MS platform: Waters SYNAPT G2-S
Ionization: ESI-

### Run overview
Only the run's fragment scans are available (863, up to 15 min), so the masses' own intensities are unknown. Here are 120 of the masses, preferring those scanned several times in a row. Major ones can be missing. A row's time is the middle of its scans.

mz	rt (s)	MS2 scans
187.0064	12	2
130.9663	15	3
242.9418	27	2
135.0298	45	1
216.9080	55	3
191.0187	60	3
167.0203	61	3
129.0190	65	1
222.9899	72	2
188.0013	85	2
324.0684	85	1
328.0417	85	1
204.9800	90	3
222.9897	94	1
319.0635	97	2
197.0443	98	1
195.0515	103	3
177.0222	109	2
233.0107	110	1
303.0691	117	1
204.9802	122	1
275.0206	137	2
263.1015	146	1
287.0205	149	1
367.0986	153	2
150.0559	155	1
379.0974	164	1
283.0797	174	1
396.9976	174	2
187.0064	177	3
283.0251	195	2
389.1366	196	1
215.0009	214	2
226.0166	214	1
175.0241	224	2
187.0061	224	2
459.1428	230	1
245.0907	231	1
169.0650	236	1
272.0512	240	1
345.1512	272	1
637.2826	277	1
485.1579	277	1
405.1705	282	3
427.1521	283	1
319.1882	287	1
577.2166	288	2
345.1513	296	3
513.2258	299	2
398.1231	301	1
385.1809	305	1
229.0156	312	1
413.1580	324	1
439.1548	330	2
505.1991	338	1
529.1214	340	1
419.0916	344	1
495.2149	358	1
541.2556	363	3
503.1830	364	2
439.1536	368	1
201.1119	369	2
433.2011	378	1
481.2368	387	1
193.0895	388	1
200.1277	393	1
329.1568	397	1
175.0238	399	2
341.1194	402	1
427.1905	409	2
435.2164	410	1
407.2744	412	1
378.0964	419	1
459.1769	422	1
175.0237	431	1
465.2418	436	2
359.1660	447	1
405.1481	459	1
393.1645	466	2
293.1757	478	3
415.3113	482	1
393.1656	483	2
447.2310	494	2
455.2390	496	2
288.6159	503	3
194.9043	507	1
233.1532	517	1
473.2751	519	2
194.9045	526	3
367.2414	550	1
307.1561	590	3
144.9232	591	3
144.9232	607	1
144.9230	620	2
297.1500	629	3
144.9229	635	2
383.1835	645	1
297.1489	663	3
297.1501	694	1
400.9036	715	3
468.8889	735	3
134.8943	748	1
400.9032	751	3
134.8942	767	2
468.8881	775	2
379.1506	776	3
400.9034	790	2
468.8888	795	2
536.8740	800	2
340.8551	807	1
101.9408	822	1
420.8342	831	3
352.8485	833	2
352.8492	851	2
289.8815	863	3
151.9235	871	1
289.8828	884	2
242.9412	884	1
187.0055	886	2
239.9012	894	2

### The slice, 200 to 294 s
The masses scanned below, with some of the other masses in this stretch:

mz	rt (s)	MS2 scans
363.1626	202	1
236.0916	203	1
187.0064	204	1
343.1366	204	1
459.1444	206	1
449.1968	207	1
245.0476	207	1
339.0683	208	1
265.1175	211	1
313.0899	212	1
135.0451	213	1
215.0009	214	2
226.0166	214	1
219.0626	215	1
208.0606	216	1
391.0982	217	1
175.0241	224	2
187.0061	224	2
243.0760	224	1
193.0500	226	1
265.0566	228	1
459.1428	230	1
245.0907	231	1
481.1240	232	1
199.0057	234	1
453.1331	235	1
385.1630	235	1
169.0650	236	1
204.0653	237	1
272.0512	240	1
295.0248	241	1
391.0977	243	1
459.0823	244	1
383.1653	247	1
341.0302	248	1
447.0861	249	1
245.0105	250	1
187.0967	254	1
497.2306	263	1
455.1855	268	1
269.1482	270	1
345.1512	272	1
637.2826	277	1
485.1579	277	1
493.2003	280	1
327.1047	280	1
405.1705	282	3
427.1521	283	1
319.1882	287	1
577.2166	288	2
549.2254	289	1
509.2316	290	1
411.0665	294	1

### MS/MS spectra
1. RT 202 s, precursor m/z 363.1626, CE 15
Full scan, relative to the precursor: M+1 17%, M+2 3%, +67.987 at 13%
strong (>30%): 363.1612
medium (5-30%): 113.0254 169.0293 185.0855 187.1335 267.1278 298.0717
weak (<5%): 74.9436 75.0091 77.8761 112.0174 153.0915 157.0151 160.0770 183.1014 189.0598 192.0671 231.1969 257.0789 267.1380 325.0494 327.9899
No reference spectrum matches. Formula: undetermined. Mass differences fit C6H12O6 to 183.1014.

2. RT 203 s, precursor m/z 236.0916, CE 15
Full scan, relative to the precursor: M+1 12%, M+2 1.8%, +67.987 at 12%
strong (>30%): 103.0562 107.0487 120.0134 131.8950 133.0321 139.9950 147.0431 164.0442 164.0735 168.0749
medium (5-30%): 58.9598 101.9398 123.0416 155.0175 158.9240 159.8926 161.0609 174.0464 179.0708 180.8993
Ion formula C12H14NO4-; adduct and structure open. A better scan would help confirm this. Much of the strong signal is not assigned to this ion.

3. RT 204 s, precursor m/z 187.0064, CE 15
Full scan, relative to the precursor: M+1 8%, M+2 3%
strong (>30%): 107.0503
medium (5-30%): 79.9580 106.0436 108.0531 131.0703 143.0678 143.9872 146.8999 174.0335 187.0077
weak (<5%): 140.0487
Tentatively p-Cresol sulfate, Cc1ccc(OS(=O)(=O)O)cc1 (C7H8O4S, [M-H]-). Estimated probability 0.57.
Fragment ions:
  m/z 187.0077 precursor
  m/z 107.0503 C7H7O- (loss of SO3)
Chance of each structure for C7H8O4S [M-H]-:
  p-Cresol sulfate, Cc1ccc(OS(=O)(=O)O)cc1 (0.57)
  o-cresol sulfate, Cc1ccccc1OS(=O)(=O)O (0.06)
  (3-methylphenyl) hydrogen sulfate, Cc1cccc(OS(=O)(=O)O)c1 (0.04)
  other (0.33)

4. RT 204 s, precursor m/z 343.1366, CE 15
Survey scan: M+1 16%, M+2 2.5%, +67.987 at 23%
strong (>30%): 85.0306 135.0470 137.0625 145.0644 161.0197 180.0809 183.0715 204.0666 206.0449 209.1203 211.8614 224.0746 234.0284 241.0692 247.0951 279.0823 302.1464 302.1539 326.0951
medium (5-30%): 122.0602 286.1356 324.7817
Tentative composition C16H23O8-. A better scan would help confirm this. Much of the strong signal is not assigned to this ion.

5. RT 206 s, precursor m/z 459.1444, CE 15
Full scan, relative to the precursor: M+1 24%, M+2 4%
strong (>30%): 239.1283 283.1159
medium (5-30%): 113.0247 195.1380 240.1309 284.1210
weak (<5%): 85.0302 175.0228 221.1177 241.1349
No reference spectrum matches. Ranked ion formulas (unconfirmed): C19H27N2O9S- 0.19.

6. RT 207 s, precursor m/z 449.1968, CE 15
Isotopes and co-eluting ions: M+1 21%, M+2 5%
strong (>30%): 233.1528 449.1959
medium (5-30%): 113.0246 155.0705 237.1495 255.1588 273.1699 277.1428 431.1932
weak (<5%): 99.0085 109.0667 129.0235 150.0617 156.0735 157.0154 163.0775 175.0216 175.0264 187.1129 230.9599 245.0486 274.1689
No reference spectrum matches. Ranked ion formulas (unconfirmed): C19H33N2O8S- 0.26.

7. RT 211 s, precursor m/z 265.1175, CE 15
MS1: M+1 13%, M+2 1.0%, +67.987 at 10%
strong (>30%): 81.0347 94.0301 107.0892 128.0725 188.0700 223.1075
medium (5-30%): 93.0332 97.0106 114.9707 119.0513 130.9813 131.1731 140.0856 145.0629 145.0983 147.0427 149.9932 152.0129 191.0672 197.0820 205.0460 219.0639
C13H17N2O4-; most likely C13H18N2O4 as [M-H]-. No structure assigned. A better scan would help confirm this. Estimated probability 0.83.
Fragment ions:
  m/z 223.1075 C11H15N2O3- (loss of C2H2O)
  m/z 197.0820 C10H13O4- (loss of C3H4N2)
  m/z 145.0983 C6H13N2O2-
  m/z 145.0629 C5H9N2O3-
  m/z 128.0725 C6H10NO2-
  m/z 119.0513 C8H7O-
  m/z 94.0301 C5H4NO-
  m/z 81.0347 C5H5O-
Chance of each structure for C13H18N2O4 [M-H]-:
  CC(=O)NC(CCCCn1cccc1C=O)C(=O)O (in silico) (0.17)
  CC(=O)NC(CCCCn1ccccc1=O)C(=O)O (in silico) (0.03)
  other (0.80)

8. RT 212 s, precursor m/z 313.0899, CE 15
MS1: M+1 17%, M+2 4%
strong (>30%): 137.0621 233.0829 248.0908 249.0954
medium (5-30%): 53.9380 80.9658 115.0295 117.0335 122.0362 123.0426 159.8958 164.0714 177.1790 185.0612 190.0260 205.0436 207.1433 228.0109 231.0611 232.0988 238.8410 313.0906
Tentative composition C14H17O8-. A better scan would help confirm this.

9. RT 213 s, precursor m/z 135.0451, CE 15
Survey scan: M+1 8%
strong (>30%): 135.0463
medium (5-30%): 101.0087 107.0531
Ion formula C8H7O2-; adduct and structure open. A better scan would help confirm this.

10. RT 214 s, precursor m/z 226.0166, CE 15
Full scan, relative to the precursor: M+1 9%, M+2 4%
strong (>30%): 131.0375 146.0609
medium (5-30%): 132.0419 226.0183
C9H8NO4S-; most likely C9H9NO4S as [M-H]-. No structure assigned. Estimated probability 0.77.
Fragment ions:
  m/z 226.0183 precursor
  m/z 146.0609 C9H8NO- (loss of SO3)
Chance of each structure for C9H9NO4S [M-H]-:
  Cn1ccc2cc(OS(=O)(=O)O)ccc21 (in silico) (0.08)
  Cn1cc(OS(=O)(=O)O)c2ccccc21 (in silico) (0.04)
  other (0.88)

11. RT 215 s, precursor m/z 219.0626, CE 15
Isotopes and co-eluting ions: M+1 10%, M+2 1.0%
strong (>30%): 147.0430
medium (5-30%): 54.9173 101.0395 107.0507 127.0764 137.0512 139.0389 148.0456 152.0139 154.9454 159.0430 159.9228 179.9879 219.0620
C10H12NaO4-; most likely C10H14O4 as [M+Na-2H]-. No structure assigned. This ion alone may not settle the call. Estimated probability 0.73.
Fragment ions:
  m/z 219.0620 precursor
  m/z 159.0430 C8H8NaO2- (loss of C2H4O2)
  m/z 147.0430 C7H8NaO2- (loss of C3H4O2)
  m/z 127.0764 C7H11O2- (loss of C3HNaO2)
  m/z 107.0507 C7H7O-
  m/z 101.0395 C8H5-

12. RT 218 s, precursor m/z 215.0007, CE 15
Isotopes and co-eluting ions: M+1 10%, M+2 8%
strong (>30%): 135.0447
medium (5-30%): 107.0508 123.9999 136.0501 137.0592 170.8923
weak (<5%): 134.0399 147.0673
C8H7O5S-; most likely C8H8O5S as [M-H]-. No structure assigned. A better scan would help confirm this. Estimated probability 0.93.
Fragment ions:
  m/z 135.0447 C8H7O2- (loss of SO3)
  m/z 107.0508 C7H7O-
Chance of each structure for C8H8O5S [M-H]-:
  (5-ethenyl-2-hydroxyphenyl)oxidanesulfonic acid, C=Cc1ccc(O)c(OS(=O)(=O)O)c1 (0.19)
  (4-ethenyl-2-hydroxyphenyl) hydrogen sulfate, C=Cc1ccc(OS(=O)(=O)O)c(O)c1 (in silico) (0.04)
  other (0.77)

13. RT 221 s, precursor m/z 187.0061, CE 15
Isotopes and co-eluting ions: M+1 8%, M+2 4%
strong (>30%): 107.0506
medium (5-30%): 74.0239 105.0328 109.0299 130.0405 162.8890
Likely p-Cresol sulfate, Cc1ccc(OS(=O)(=O)O)cc1 (C7H8O4S, [M-H]-). Estimated probability 0.83. Likely class: Organic sulfuric acids and derivatives.
Fragment ions:
  m/z 109.0299 C6H5O2- (loss of CH2O2S)
  m/z 107.0506 C7H7O- (piece *Oc1ccc(C)cc1)
Chance of each structure for C7H8O4S [M-H]-:
  p-Cresol sulfate, Cc1ccc(OS(=O)(=O)O)cc1 (0.83)
  other (0.17)

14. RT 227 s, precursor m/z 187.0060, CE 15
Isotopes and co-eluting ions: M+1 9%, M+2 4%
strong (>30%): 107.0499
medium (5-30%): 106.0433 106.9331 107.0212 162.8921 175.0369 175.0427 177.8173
Tentatively p-Cresol sulfate, Cc1ccc(OS(=O)(=O)O)cc1 (C7H8O4S, [M-H]-). Estimated probability 0.52.
Fragment ions:
  m/z 107.0499 C7H7O- (loss of SO3)
Chance of each structure for C7H8O4S [M-H]-:
  p-Cresol sulfate, Cc1ccc(OS(=O)(=O)O)cc1 (0.52)
  other (0.48)

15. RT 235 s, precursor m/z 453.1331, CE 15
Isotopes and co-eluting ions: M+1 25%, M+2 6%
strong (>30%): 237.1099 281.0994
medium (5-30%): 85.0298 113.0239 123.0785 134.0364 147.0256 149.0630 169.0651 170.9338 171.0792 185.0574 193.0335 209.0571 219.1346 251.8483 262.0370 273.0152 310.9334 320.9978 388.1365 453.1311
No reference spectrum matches. Ranked ion formulas (unconfirmed): C20H25N2O8S- 0.20.

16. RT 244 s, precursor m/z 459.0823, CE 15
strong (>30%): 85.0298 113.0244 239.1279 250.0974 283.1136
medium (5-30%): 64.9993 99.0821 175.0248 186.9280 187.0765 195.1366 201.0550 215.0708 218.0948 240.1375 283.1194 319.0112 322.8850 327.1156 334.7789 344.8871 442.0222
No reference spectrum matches. Formula: undetermined. The spectrum may be mixed.

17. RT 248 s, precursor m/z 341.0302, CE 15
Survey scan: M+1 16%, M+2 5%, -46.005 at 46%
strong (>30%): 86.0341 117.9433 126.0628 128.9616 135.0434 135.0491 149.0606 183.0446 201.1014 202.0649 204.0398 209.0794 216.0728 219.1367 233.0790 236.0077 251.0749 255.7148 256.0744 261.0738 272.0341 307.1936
Ion formula C14H13O8S-; adduct and structure open. This ion alone may not settle the call. Much of the strong signal is not assigned to this ion.

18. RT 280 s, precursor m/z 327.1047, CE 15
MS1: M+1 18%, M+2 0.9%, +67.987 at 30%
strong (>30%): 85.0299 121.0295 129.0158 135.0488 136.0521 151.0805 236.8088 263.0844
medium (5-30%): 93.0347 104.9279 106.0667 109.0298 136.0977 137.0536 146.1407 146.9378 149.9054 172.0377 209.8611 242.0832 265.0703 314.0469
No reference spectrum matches. Formula: undetermined.

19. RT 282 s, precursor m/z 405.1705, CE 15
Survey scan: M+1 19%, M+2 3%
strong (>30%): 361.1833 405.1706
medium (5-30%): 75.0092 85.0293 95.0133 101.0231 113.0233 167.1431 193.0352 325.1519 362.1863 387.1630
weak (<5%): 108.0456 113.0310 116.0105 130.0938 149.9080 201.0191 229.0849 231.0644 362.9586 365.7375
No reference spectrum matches. Ranked ion formulas (unconfirmed): C17H29N2O7S- 0.43. Mass differences fit H2O to 387.1630, CO2 to 361.1833.

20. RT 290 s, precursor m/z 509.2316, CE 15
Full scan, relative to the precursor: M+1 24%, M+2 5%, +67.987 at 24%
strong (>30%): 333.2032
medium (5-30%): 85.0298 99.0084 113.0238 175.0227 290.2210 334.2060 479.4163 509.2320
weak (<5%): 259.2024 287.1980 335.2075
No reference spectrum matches. Ranked ion formulas (unconfirmed): C25H37N2O7S- 0.11. Mass differences fit C6H8O6 to 333.2032.

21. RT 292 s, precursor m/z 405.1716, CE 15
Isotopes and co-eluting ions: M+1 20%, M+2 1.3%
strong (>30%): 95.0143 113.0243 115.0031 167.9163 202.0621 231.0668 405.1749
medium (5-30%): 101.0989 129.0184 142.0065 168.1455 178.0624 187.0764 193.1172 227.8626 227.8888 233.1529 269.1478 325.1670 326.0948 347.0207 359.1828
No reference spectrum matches. Formula: undetermined.

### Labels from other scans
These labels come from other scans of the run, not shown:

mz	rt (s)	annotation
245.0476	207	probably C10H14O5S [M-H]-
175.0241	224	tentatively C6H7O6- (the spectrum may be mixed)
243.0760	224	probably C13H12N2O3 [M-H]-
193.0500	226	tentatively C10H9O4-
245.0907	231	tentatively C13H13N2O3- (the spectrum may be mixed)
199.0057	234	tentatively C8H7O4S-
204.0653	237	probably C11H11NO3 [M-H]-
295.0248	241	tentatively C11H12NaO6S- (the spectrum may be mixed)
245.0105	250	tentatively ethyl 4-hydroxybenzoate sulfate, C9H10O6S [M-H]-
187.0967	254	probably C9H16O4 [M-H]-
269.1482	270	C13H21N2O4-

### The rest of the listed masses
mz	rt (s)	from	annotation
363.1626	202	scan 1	not assigned
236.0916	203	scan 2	probably C12H14NO4- (the spectrum may be mixed)
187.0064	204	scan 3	tentatively p-Cresol sulfate, C7H8O4S [M-H]-
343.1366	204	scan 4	tentatively C16H23O8- (the spectrum may be mixed)
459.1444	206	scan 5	not assigned
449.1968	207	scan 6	not assigned
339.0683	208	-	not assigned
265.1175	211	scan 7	probably C13H18N2O4 [M-H]-
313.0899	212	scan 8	tentatively C14H17O8-
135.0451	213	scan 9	probably C8H7O2-
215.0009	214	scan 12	probably C8H8O5S [M-H]-
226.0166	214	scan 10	probably C9H9NO4S [M-H]-
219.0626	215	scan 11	probably C10H14O4 [M+Na-2H]-
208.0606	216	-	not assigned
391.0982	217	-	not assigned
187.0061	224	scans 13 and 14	likely p-Cresol sulfate, C7H8O4S [M-H]-
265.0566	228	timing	probably [M+Na-2H]- of the molecule that gives 243.0760 (C13H12N2O3)
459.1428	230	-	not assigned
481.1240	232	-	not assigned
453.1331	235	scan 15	not assigned
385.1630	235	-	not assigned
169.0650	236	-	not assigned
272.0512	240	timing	probably [M-H+HCOONa]- of the molecule that gives 204.0653 (C11H11NO3)
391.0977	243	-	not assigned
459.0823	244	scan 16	not assigned
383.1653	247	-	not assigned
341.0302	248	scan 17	probably C14H13O8S- (the spectrum may be mixed)
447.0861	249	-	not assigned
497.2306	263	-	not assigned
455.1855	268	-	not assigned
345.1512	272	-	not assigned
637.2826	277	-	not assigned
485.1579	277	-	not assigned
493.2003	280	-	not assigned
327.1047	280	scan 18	not assigned
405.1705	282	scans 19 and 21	not assigned
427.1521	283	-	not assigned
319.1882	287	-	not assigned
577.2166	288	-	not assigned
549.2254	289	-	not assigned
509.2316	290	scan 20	not assigned
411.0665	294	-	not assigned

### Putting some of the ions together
- At 224 s, 2 masses probably come from one molecule, C13H12N2O3: 243.0760 [M-H]- and 265.0566 [M+Na-2H]-.
- At 237 s, 2 masses probably come from one molecule, C11H11NO3: 204.0653 [M-H]- and 272.0512 [M-H+HCOONa]-.